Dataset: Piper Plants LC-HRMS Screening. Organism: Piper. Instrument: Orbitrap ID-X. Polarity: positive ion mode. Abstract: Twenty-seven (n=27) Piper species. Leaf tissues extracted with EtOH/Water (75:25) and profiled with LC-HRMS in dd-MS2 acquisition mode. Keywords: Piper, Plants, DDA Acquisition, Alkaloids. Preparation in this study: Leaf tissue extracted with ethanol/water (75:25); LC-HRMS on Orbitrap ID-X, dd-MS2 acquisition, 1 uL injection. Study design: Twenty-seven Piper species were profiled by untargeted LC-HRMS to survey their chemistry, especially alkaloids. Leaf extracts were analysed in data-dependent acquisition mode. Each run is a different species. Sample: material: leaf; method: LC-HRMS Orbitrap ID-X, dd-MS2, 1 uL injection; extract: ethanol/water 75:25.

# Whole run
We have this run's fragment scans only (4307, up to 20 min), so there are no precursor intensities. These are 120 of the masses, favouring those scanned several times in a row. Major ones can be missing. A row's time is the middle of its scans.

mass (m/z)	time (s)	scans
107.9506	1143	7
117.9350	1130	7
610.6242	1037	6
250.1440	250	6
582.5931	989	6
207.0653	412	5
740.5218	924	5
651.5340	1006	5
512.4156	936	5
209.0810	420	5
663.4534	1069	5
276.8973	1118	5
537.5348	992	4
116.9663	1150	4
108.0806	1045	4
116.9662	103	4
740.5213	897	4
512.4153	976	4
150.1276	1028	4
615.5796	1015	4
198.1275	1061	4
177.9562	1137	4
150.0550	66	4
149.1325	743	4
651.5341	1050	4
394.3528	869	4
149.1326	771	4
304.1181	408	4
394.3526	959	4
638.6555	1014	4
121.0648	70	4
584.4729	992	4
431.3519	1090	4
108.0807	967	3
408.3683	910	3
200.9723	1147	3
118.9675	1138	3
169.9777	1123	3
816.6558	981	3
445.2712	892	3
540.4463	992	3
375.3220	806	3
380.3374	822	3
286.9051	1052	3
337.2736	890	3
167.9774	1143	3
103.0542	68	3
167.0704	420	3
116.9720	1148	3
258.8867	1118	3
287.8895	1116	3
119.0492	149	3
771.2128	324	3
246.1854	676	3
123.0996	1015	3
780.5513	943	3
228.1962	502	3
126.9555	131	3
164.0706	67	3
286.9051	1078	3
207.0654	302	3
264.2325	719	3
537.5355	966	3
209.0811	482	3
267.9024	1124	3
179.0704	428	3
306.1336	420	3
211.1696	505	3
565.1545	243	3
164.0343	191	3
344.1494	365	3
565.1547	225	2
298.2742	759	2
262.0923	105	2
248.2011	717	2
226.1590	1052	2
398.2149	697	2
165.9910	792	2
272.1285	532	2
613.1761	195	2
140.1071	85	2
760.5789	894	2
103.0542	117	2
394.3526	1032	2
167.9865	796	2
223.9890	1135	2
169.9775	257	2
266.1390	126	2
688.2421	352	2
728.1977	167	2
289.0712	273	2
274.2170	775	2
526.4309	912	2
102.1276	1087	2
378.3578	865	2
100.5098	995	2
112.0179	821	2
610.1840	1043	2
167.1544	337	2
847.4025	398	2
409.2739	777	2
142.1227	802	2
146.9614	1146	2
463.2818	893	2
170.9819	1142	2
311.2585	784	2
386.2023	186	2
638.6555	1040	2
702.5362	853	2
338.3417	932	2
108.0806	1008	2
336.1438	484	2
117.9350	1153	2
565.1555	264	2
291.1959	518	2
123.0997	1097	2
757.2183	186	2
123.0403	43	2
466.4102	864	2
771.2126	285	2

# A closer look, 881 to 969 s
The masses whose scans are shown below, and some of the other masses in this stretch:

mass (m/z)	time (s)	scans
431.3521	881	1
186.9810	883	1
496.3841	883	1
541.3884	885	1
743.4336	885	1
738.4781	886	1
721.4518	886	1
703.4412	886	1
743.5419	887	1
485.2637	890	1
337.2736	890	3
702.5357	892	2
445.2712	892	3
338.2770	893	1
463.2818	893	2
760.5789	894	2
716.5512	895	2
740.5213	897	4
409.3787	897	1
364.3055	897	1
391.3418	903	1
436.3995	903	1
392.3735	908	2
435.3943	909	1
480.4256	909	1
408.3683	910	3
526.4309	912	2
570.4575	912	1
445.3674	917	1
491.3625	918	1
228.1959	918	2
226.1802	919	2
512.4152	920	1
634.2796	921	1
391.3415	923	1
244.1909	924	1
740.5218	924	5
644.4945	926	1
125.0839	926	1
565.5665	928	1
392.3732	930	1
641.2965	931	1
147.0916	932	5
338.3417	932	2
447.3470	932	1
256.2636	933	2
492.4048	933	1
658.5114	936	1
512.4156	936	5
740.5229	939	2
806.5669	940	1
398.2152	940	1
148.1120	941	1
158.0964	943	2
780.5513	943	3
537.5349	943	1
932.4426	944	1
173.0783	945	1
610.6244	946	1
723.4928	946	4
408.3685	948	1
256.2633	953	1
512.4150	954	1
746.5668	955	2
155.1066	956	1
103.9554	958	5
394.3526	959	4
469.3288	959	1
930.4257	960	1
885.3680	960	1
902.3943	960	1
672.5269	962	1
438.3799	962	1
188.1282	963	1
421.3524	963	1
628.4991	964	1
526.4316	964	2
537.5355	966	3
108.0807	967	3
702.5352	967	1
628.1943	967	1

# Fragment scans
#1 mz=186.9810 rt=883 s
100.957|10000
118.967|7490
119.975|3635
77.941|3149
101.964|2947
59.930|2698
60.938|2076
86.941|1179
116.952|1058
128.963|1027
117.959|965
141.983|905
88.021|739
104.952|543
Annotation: Likely inorganic or metal-containing ion.

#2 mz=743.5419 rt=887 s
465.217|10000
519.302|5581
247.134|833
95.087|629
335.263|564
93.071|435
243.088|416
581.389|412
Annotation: Tentative composition C41H77NO8P+. The selected precursor is its M+1 isotope peak.

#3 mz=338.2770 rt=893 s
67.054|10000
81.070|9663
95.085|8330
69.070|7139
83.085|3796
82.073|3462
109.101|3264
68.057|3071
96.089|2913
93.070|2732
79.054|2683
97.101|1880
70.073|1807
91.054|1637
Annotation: A weak lead: MG 18:2, C21H38O4, [M+H-H2O]+. The selected precursor is its M+1 isotope peak.

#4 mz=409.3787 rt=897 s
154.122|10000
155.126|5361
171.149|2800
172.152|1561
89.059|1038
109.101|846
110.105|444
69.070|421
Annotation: Ion C25H49N2O2+, likely [M+H]+ of C25H48N2O2; structure open.
Peaks:
m/z 69.070 C5H9+
m/z 109.101 C8H13+
m/z 154.122 C9H16NO+
m/z 171.149 C9H19N2O+

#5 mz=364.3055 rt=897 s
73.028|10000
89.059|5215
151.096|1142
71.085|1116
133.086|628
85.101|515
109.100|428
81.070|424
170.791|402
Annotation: Likely 2-[2-(2-dodecoxyethoxy)ethoxy]ethyl formate, CCCCCCCCCCCCOCCOCCOCCOC=O or a close isomer (C19H38O5, [M+NH4]+). Class: Carboxylic acids and derivatives.
Peaks:
m/z 71.085 C5H11+
m/z 73.028 C3H5O2+
m/z 81.070 C6H9+
m/z 85.101 C6H13+
m/z 109.100 C8H13+
m/z 151.096 C6H15O4+

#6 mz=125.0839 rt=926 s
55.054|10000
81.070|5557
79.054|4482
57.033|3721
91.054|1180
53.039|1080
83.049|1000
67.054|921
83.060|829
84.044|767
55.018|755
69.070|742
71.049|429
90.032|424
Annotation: Low-mass fragments fit 84.044 C4H6NO+, 83.060 C4H7N2+, 83.049 C5H7O+, 81.070 C6H9+, 79.054 C6H7+, 69.070 C5H9+, 67.054 C5H7+, 57.033 C3H5O+, 55.054 C4H7+, 55.018 C3H3O+, 53.039 C4H5+.

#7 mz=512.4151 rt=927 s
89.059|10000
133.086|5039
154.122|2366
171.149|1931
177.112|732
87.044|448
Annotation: Tentative composition C26H58NO8+. Class: Organooxygen compounds.
Peaks:
m/z 87.044 C4H7O2+
m/z 89.059 C4H9O2+
m/z 133.086 C6H13O3+
m/z 154.122 C9H16NO+
m/z 177.112 C8H17O4+

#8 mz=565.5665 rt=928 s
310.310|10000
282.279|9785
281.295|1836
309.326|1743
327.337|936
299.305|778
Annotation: Likely N-[2-(hexadecanoylamino)ethyl]octadecanamide, CCCCCCCCCCCCCCCCCC(=O)NCCNC(=O)CCCCCCCCCCCCCCC or a close isomer (C36H72N2O2, [M+H]+). Class: Fatty Acyls.
Peaks:
m/z 281.295 C18H37N2+
m/z 282.279 C18H36NO+
m/z 299.305 C18H39N2O+
m/z 309.326 C20H41N2+
m/z 310.310 C20H40NO+
m/z 327.337 C20H43N2O+

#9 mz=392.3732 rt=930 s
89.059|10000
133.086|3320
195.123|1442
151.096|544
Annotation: Low-mass fragments fit 151.096 C6H15O4+, 133.086 C6H13O3+, 89.059 C4H9O2+. Possible markers: 133.086 (polyethylene glycol unit), 89.059 (polyethylene glycol unit).

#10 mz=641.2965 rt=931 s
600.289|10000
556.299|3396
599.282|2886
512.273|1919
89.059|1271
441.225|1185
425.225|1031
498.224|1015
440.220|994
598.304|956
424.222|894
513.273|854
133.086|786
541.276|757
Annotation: Low-mass fragments fit 133.086 C6H13O3+, 89.059 C4H9O2+.

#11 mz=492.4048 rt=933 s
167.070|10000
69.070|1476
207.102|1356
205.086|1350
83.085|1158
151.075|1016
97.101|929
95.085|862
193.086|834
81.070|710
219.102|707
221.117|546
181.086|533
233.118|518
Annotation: Ion C30H54NO4+, likely [M+NH4]+ of C30H50O4; structure open. Class: Prenol lipids.
Peaks:
m/z 69.070 C5H9+
m/z 81.070 C6H9+
m/z 83.085 C6H11+
m/z 95.085 C7H11+
m/z 97.101 C7H13+
m/z 151.075 C9H11O2+
m/z 167.070 C9H11O3+
m/z 181.086 C10H13O3+
m/z 193.086 C11H13O3+
m/z 205.086 C12H13O3+
m/z 207.102 C12H15O3+
m/z 221.117 C13H17O3+

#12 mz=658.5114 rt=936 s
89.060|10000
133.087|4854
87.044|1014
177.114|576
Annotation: Ion C33H72NO11+, likely [M+NH4]+ of C33H68O11; structure open. Class: Organooxygen compounds.
Peaks:
m/z 87.044 C4H7O2+
m/z 89.060 C4H9O2+
Structure candidates for C33H68O11 [M+NH4]+, most likely first:
C13-Alcohol-10-ethoxylate, CCCCCCCCCCCCCOCCOCCOCCOCCOCCOCCOCCOCCOCCOCCO, p=0.23
CCCCCCCCCCCC(C)OCCOCCOCCOCCOCCOCCOCCOCCOCCOCCO, p=0.20
CC(C)CCCCCCCCCCOCCOCCOCCOCCOCCOCCOCCOCCOCCOCCO, p=0.05
other, p=0.52

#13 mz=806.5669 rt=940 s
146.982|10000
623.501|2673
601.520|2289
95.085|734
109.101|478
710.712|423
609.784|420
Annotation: Tentative composition C46H81NO8P+. Much of the strong signal is not assigned to this ion.

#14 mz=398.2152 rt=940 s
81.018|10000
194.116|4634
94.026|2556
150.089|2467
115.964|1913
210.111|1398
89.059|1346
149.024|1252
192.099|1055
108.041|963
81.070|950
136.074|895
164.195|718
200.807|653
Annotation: Low-mass fragments fit 89.059 C4H9O2+, 81.070 C6H9+. Candidate ion formulas, none certain: C18H33NNaO7+, score 0.48.

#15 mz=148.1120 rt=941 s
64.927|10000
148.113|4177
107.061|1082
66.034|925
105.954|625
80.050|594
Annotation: Low-mass fragments fit 80.050 C5H6N+, 66.034 C4H4N+.

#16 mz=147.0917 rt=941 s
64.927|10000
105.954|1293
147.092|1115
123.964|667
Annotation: Tentative composition C9H11N2+. This spectrum alone may not be enough to confirm it. Much of the strong signal is not assigned to this ion.

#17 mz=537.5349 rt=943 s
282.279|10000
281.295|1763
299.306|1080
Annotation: Likely N-[2-(hexadecanoylamino)ethyl]hexadecanamide, CCCCCCCCCCCCCCCC(=O)NCCNC(=O)CCCCCCCCCCCCCCC or a close isomer (C34H68N2O2, [M+H]+). Class: Fatty Acyls.
Peaks:
m/z 281.295 C18H37N2+
m/z 282.279 C18H36NO+
m/z 299.306 C18H39N2O+

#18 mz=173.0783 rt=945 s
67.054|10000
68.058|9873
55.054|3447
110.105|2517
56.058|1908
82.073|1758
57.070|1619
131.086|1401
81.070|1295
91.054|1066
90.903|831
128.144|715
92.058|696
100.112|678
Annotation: Ion C6H14NaO4+, likely [M+Na]+ of C6H14O4; structure open. Much of the strong signal is not assigned to this ion.

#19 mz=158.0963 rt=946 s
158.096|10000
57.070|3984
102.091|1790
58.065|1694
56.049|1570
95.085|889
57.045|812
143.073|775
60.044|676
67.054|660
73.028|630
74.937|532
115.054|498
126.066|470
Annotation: Tentative composition C11H12N+.

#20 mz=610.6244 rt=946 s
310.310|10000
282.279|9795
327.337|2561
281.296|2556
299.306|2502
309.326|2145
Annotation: Candidate ion formulas, none certain: C38H80N3O2+, score 0.82. Top candidate: [M+H]+ of C38H79N3O2. If C38H80N3O2+: fragments: 327.337 C20H43N2O+, 310.310 C20H40NO+, 309.326 C20H41N2+, 299.306 C18H39N2O+, 282.279 C18H36NO+, 281.296 C18H37N2+.

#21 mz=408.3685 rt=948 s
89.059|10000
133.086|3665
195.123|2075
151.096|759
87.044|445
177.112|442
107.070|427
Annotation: Tentatively 2-[2-[2-(2-tetradecoxyethoxy)ethoxy]ethoxy]ethanol, CCCCCCCCCCCCCCOCCOCCOCCOCCO or a related isomer (C22H46O5, [M+NH4]+). Class: Organooxygen compounds.
Peaks:
m/z 87.044 C4H7O2+
m/z 107.070 C4H11O3+
m/z 151.096 C6H15O4+
m/z 195.123 C8H19O5+

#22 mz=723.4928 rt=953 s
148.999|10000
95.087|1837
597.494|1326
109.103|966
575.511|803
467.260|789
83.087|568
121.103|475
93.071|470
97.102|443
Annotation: Tentative composition C39H73NaO8P+.
Peaks:
m/z 93.071 C7H9+
m/z 97.102 C7H13+
Structure candidates for C39H73O8P [M+Na]+, most likely first:
1-palmitoyl-2-linoleoyl-glycero-3-phosphoethanol, CCCCCC=CCC=CCCCCCCCC(=O)OC(COC(=O)CCCCCCCCCCCCCCC)COP(=O)(O)OCC, p=0.10
CCCCCC=CCC=CCCCCCCCC(=O)OCC(COP(=O)(O)OCC)OC(=O)CCCCCCCCCCCCCCC, p=0.04
other, p=0.86

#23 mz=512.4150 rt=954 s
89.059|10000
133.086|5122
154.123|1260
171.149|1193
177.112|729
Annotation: Likely Dodecylheptaglycol, CCCCCCCCCCCCOCCOCCOCCOCCOCCOCCOCCO or a close isomer (C26H54O8, [M+NH4]+). Class: Organooxygen compounds.
Peaks:
m/z 89.059 C4H9O2+
m/z 133.086 C6H13O3+
m/z 154.123 C9H16NO+
m/z 177.112 C8H17O4+

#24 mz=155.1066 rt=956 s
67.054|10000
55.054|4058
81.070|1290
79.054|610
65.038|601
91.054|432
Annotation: Ion C9H15O2+, likely [M+H]+ of C9H14O2; structure open.
Peaks:
m/z 55.054 C4H7+
m/z 65.038 C5H5+
m/z 67.054 C5H7+
m/z 79.054 C6H7+
m/z 81.070 C6H9+
m/z 91.054 C7H7+

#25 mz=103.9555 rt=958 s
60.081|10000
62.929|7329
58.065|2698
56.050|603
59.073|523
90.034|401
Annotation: Unassigned.

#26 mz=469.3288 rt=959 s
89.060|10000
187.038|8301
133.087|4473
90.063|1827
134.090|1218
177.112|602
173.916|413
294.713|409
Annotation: Tentative composition C28H46NaO4+. Another ion of the same compound would help confirm this.

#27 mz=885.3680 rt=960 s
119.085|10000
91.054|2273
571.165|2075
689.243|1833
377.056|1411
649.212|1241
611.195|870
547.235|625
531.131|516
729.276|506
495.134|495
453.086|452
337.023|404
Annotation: [M+H]+ of C53H58O8P2; best candidate, uncertain: CC(C)(c1ccccc1)c1ccc(OP2(=O)OCC3(CO2)COP(=O)(Oc2ccc(C(C)(C)c4ccccc4)cc2C(C)(C)c2ccccc2)OC3)c(C(C)(C)c2ccccc2)c1.
Peaks:
m/z 91.054 C7H7+
m/z 119.085 C9H11+
m/z 337.023 C11H15O8P2+
m/z 377.056 C21H14O5P+
m/z 453.086 C20H23O8P2+
m/z 531.131 C26H29O8P2+
m/z 547.235 C29H41O6P2+
Structure candidates for C53H58O8P2 [M+H]+, most likely first:
CC(C)(c1ccccc1)c1ccc(OP2(=O)OCC3(CO2)COP(=O)(Oc2ccc(C(C)(C)c4ccccc4)cc2C(C)(C)c2ccccc2)OC3)c(C(C)(C)c2ccccc2)c1, p=0.58
other, p=0.42

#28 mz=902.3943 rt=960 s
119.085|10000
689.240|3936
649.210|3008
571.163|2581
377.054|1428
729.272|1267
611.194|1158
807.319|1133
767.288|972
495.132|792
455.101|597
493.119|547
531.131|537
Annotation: Comes out with scan 27, and the two masses fit one molecule, C53H58O8P2, as [M+H]+ there and [M+NH4]+ here. That would make the ion C53H62NO8P2+.
Peaks:
m/z 119.085 C9H11+
m/z 377.054 C14H19O8P2+
m/z 455.101 C20H25O8P2+
m/z 493.119 C30H22O5P+
m/z 495.132 C23H29O8P2+
m/z 531.131 C26H29O8P2+
m/z 571.163 C29H33O8P2+
m/z 611.194 C32H37O8P2+
m/z 649.210 C35H39O8P2+
m/z 689.240 C38H43O8P2+
m/z 729.272 C41H47O8P2+
m/z 767.288 C44H49O8P2+
m/z 807.319 C47H53O8P2+

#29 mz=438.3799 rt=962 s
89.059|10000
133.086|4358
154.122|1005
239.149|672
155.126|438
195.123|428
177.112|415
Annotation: Ion C23H52NO6+, likely [M+NH4]+ of C23H48O6; structure open. Class: Organooxygen compounds.
Peaks:
m/z 154.122 C9H16NO+
m/z 195.123 C8H19O5+
m/z 239.149 C10H23O6+
Structure candidates for C23H48O6 [M+NH4]+, most likely first:
2-[2-[2-[2-(2-tridecoxyethoxy)ethoxy]ethoxy]ethoxy]ethanol, CCCCCCCCCCCCCOCCOCCOCCOCCOCCO, p=0.13
CCCCCCCCCCCC(C)OCCOCCOCCOCCOCCO (in silico), p=0.08
CCCCCCCC(CCCCC)OCCOCCOCCOCCOCCO, p=0.03
other, p=0.76

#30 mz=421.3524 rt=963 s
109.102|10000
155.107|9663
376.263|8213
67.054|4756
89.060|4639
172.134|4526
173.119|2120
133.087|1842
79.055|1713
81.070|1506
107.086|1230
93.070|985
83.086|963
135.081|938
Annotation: Composition C23H49O6+; not identified further. Another ion of the same compound would help confirm this.

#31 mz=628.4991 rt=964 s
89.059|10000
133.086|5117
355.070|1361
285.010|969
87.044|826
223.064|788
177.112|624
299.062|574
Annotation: Tentatively CCCCCCCCCCCCCCOCCOCCOCCOCCOCCOCCOCCOCCOCCO or a related isomer (C32H66O10, [M+NH4]+). Class: Organooxygen compounds.
Peaks:
m/z 87.044 C4H7O2+
m/z 89.059 C4H9O2+
m/z 133.086 C6H13O3+
m/z 177.112 C8H17O4+
Structure candidates for C32H66O10 [M+NH4]+, most likely first:
CCCCCCCCCCCCCCOCCOCCOCCOCCOCCOCCOCCOCCOCCO, p=0.37
other, p=0.63

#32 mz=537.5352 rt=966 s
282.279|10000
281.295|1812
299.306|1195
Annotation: Likely N-[2-(hexadecanoylamino)ethyl]hexadecanamide, CCCCCCCCCCCCCCCC(=O)NCCNC(=O)CCCCCCCCCCCCCCC or a close isomer (C34H68N2O2, [M+H]+). Class: Fatty Acyls.
Peaks:
m/z 281.295 C18H37N2+
m/z 282.279 C18H36NO+
m/z 299.306 C18H39N2O+

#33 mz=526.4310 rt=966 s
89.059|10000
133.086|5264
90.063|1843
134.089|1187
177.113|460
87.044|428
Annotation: Ion C27H60NO8+, likely [M+NH4]+ of C27H56O8; structure open. Class: Organooxygen compounds.
Peaks:
m/z 87.044 C4H7O2+
Structure candidates for C27H56O8 [M+NH4]+, most likely first:
CCCCCCCCCCCCCOCCOCCOCCOCCOCCOCCOCCO, p=0.18
CCCCCCCCCCCC(C)OCCOCCOCCOCCOCCOCCOCCO (in silico), p=0.06
other, p=0.76

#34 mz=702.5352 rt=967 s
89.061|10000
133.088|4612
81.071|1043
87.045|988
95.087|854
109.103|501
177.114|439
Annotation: Tentative composition C35H76NO12+.

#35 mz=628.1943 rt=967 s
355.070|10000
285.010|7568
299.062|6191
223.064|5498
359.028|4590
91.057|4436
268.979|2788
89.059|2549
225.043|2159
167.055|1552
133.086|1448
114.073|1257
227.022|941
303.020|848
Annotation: Likely siloxane background ion.

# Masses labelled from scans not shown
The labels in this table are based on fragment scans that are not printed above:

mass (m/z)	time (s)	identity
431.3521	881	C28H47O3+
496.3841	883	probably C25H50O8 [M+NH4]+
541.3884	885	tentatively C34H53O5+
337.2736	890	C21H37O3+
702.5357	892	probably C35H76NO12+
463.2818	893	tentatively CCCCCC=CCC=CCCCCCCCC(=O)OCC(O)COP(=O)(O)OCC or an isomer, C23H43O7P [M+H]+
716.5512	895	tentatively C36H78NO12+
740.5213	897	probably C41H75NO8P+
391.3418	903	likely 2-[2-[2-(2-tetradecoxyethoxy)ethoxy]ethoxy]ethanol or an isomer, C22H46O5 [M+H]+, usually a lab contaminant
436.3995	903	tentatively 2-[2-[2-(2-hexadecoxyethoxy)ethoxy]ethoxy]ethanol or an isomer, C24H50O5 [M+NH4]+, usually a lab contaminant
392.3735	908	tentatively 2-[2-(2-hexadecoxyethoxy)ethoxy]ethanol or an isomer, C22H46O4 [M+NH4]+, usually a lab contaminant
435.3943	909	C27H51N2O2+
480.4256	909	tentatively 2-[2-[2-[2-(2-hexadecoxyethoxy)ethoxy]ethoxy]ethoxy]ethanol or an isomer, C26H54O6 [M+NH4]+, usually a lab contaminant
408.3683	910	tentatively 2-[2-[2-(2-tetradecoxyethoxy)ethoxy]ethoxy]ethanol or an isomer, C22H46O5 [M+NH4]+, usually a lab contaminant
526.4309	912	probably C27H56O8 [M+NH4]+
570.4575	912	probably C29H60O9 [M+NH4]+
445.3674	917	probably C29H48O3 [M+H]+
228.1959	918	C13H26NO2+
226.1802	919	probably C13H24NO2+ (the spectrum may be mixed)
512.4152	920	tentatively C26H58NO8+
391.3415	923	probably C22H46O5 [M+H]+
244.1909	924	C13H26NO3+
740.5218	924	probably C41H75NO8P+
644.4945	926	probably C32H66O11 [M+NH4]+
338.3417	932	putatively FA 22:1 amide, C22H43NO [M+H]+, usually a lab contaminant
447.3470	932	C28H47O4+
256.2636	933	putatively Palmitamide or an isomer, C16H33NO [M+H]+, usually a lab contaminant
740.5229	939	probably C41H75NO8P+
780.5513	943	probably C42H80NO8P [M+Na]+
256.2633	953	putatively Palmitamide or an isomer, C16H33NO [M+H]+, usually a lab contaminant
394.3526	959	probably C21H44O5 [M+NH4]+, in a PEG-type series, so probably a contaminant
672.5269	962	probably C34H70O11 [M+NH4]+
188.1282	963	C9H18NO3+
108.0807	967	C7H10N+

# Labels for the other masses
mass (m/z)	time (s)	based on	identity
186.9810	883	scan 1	probably an inorganic or metal-containing ion
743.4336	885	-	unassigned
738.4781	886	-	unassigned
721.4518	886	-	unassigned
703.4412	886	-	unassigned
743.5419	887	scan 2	perhaps an isotope peak of C41H77NO8P+
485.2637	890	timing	probably [M+Na]+ of the molecule that gives 463.2818 (tentatively CCCCCC=CCC=CCCCCCCCC(=O)OCC(O)COP(=O)(O)OCC or an isomer)
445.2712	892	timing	probably [M+H-H2O]+ of the molecule that gives 463.2818 (tentatively CCCCCC=CCC=CCCCCCCCC(=O)OCC(O)COP(=O)(O)OCC or an isomer)
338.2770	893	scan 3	perhaps an isotope peak of C21H37O3+
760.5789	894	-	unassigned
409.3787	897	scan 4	probably C25H48N2O2 [M+H]+
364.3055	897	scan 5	likely 2-[2-(2-dodecoxyethoxy)ethoxy]ethyl formate or an isomer, C19H38O5 [M+NH4]+, usually a lab contaminant
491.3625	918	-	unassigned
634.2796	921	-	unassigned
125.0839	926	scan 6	unassigned
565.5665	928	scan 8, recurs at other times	likely N-[2-(hexadecanoylamino)ethyl]octadecanamide or an isomer, C36H72N2O2 [M+H]+, usually a lab contaminant (perhaps background, or a peak's tail)
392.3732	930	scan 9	unassigned
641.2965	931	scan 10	unassigned
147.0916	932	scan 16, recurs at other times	tentatively C9H11N2+ (the spectrum may be mixed) (perhaps background, or a peak's tail)
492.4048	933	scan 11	probably C30H50O4 [M+NH4]+
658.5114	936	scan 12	probably C33H68O11 [M+NH4]+
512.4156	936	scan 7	tentatively C26H58NO8+
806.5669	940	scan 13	tentatively C46H81NO8P+ (the spectrum may be mixed)
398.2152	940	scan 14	unassigned
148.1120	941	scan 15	unassigned
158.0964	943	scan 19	tentatively C11H12N+
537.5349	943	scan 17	likely N-[2-(hexadecanoylamino)ethyl]hexadecanamide or an isomer, C34H68N2O2 [M+H]+, usually a lab contaminant
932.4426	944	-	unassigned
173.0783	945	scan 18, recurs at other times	probably C6H14O4 [M+Na]+ (the spectrum may be mixed) (perhaps background, or a peak's tail)
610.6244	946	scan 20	unassigned
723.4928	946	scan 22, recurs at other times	tentatively C39H73NaO8P+ (perhaps background, or a peak's tail)
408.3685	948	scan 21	tentatively 2-[2-[2-(2-tetradecoxyethoxy)ethoxy]ethoxy]ethanol or an isomer, C22H46O5 [M+NH4]+, usually a lab contaminant
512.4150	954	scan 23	likely Dodecylheptaglycol or an isomer, C26H54O8 [M+NH4]+, usually a lab contaminant
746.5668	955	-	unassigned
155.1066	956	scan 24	probably C9H14O2 [M+H]+
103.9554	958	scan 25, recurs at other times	unassigned (perhaps background, or a peak's tail)
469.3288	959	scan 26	tentatively C28H46NaO4+
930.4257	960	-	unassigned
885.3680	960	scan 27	tentatively CC(C)(c1ccccc1)c1ccc(OP2(=O)OCC3(CO2)COP(=O)(Oc2ccc(C(C)(C)c4ccccc4)cc2C(C)(C)c2ccccc2)OC3)c(C(C)(C)c2ccccc2)c1, C53H58O8P2 [M+H]+, usually a lab contaminant
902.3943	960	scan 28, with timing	probably [M+NH4]+ of the molecule that gives 885.3680 (C53H58O8P2), usually a lab contaminant
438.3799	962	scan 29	probably C23H48O6 [M+NH4]+, in a PEG-type series, so probably a contaminant
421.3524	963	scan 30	probably C23H49O6+
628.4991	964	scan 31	tentatively CCCCCCCCCCCCCCOCCOCCOCCOCCOCCOCCOCCOCCOCCO or an isomer, C32H66O10 [M+NH4]+, usually a lab contaminant
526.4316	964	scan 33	probably C27H56O8 [M+NH4]+, in a PEG-type series, so probably a contaminant
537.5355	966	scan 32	likely N-[2-(hexadecanoylamino)ethyl]hexadecanamide or an isomer, C34H68N2O2 [M+H]+, usually a lab contaminant
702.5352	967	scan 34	tentatively C35H76NO12+
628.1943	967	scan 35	probably a siloxane background ion

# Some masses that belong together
- At 893 s, 3 masses probably come from one molecule, tentatively CCCCCC=CCC=CCCCCCCCC(=O)OCC(O)COP(=O)(O)OCC or an isomer (C23H43O7P): 463.2818 [M+H]+, 485.2637 [M+Na]+ and 445.2712 [M+H-H2O]+.
- At 960 s, 2 masses probably come from one molecule, tentatively CC(C)(c1ccccc1)c1ccc(OP2(=O)OCC3(CO2)COP(=O)(Oc2ccc(C(C)(C)c4ccccc4)cc2C(C)(C)c2ccccc2)OC3)c(C(C)(C)c2ccccc2)c1 (C53H58O8P2), usually a lab contaminant: 885.3680 [M+H]+ and 902.3943 [M+NH4]+.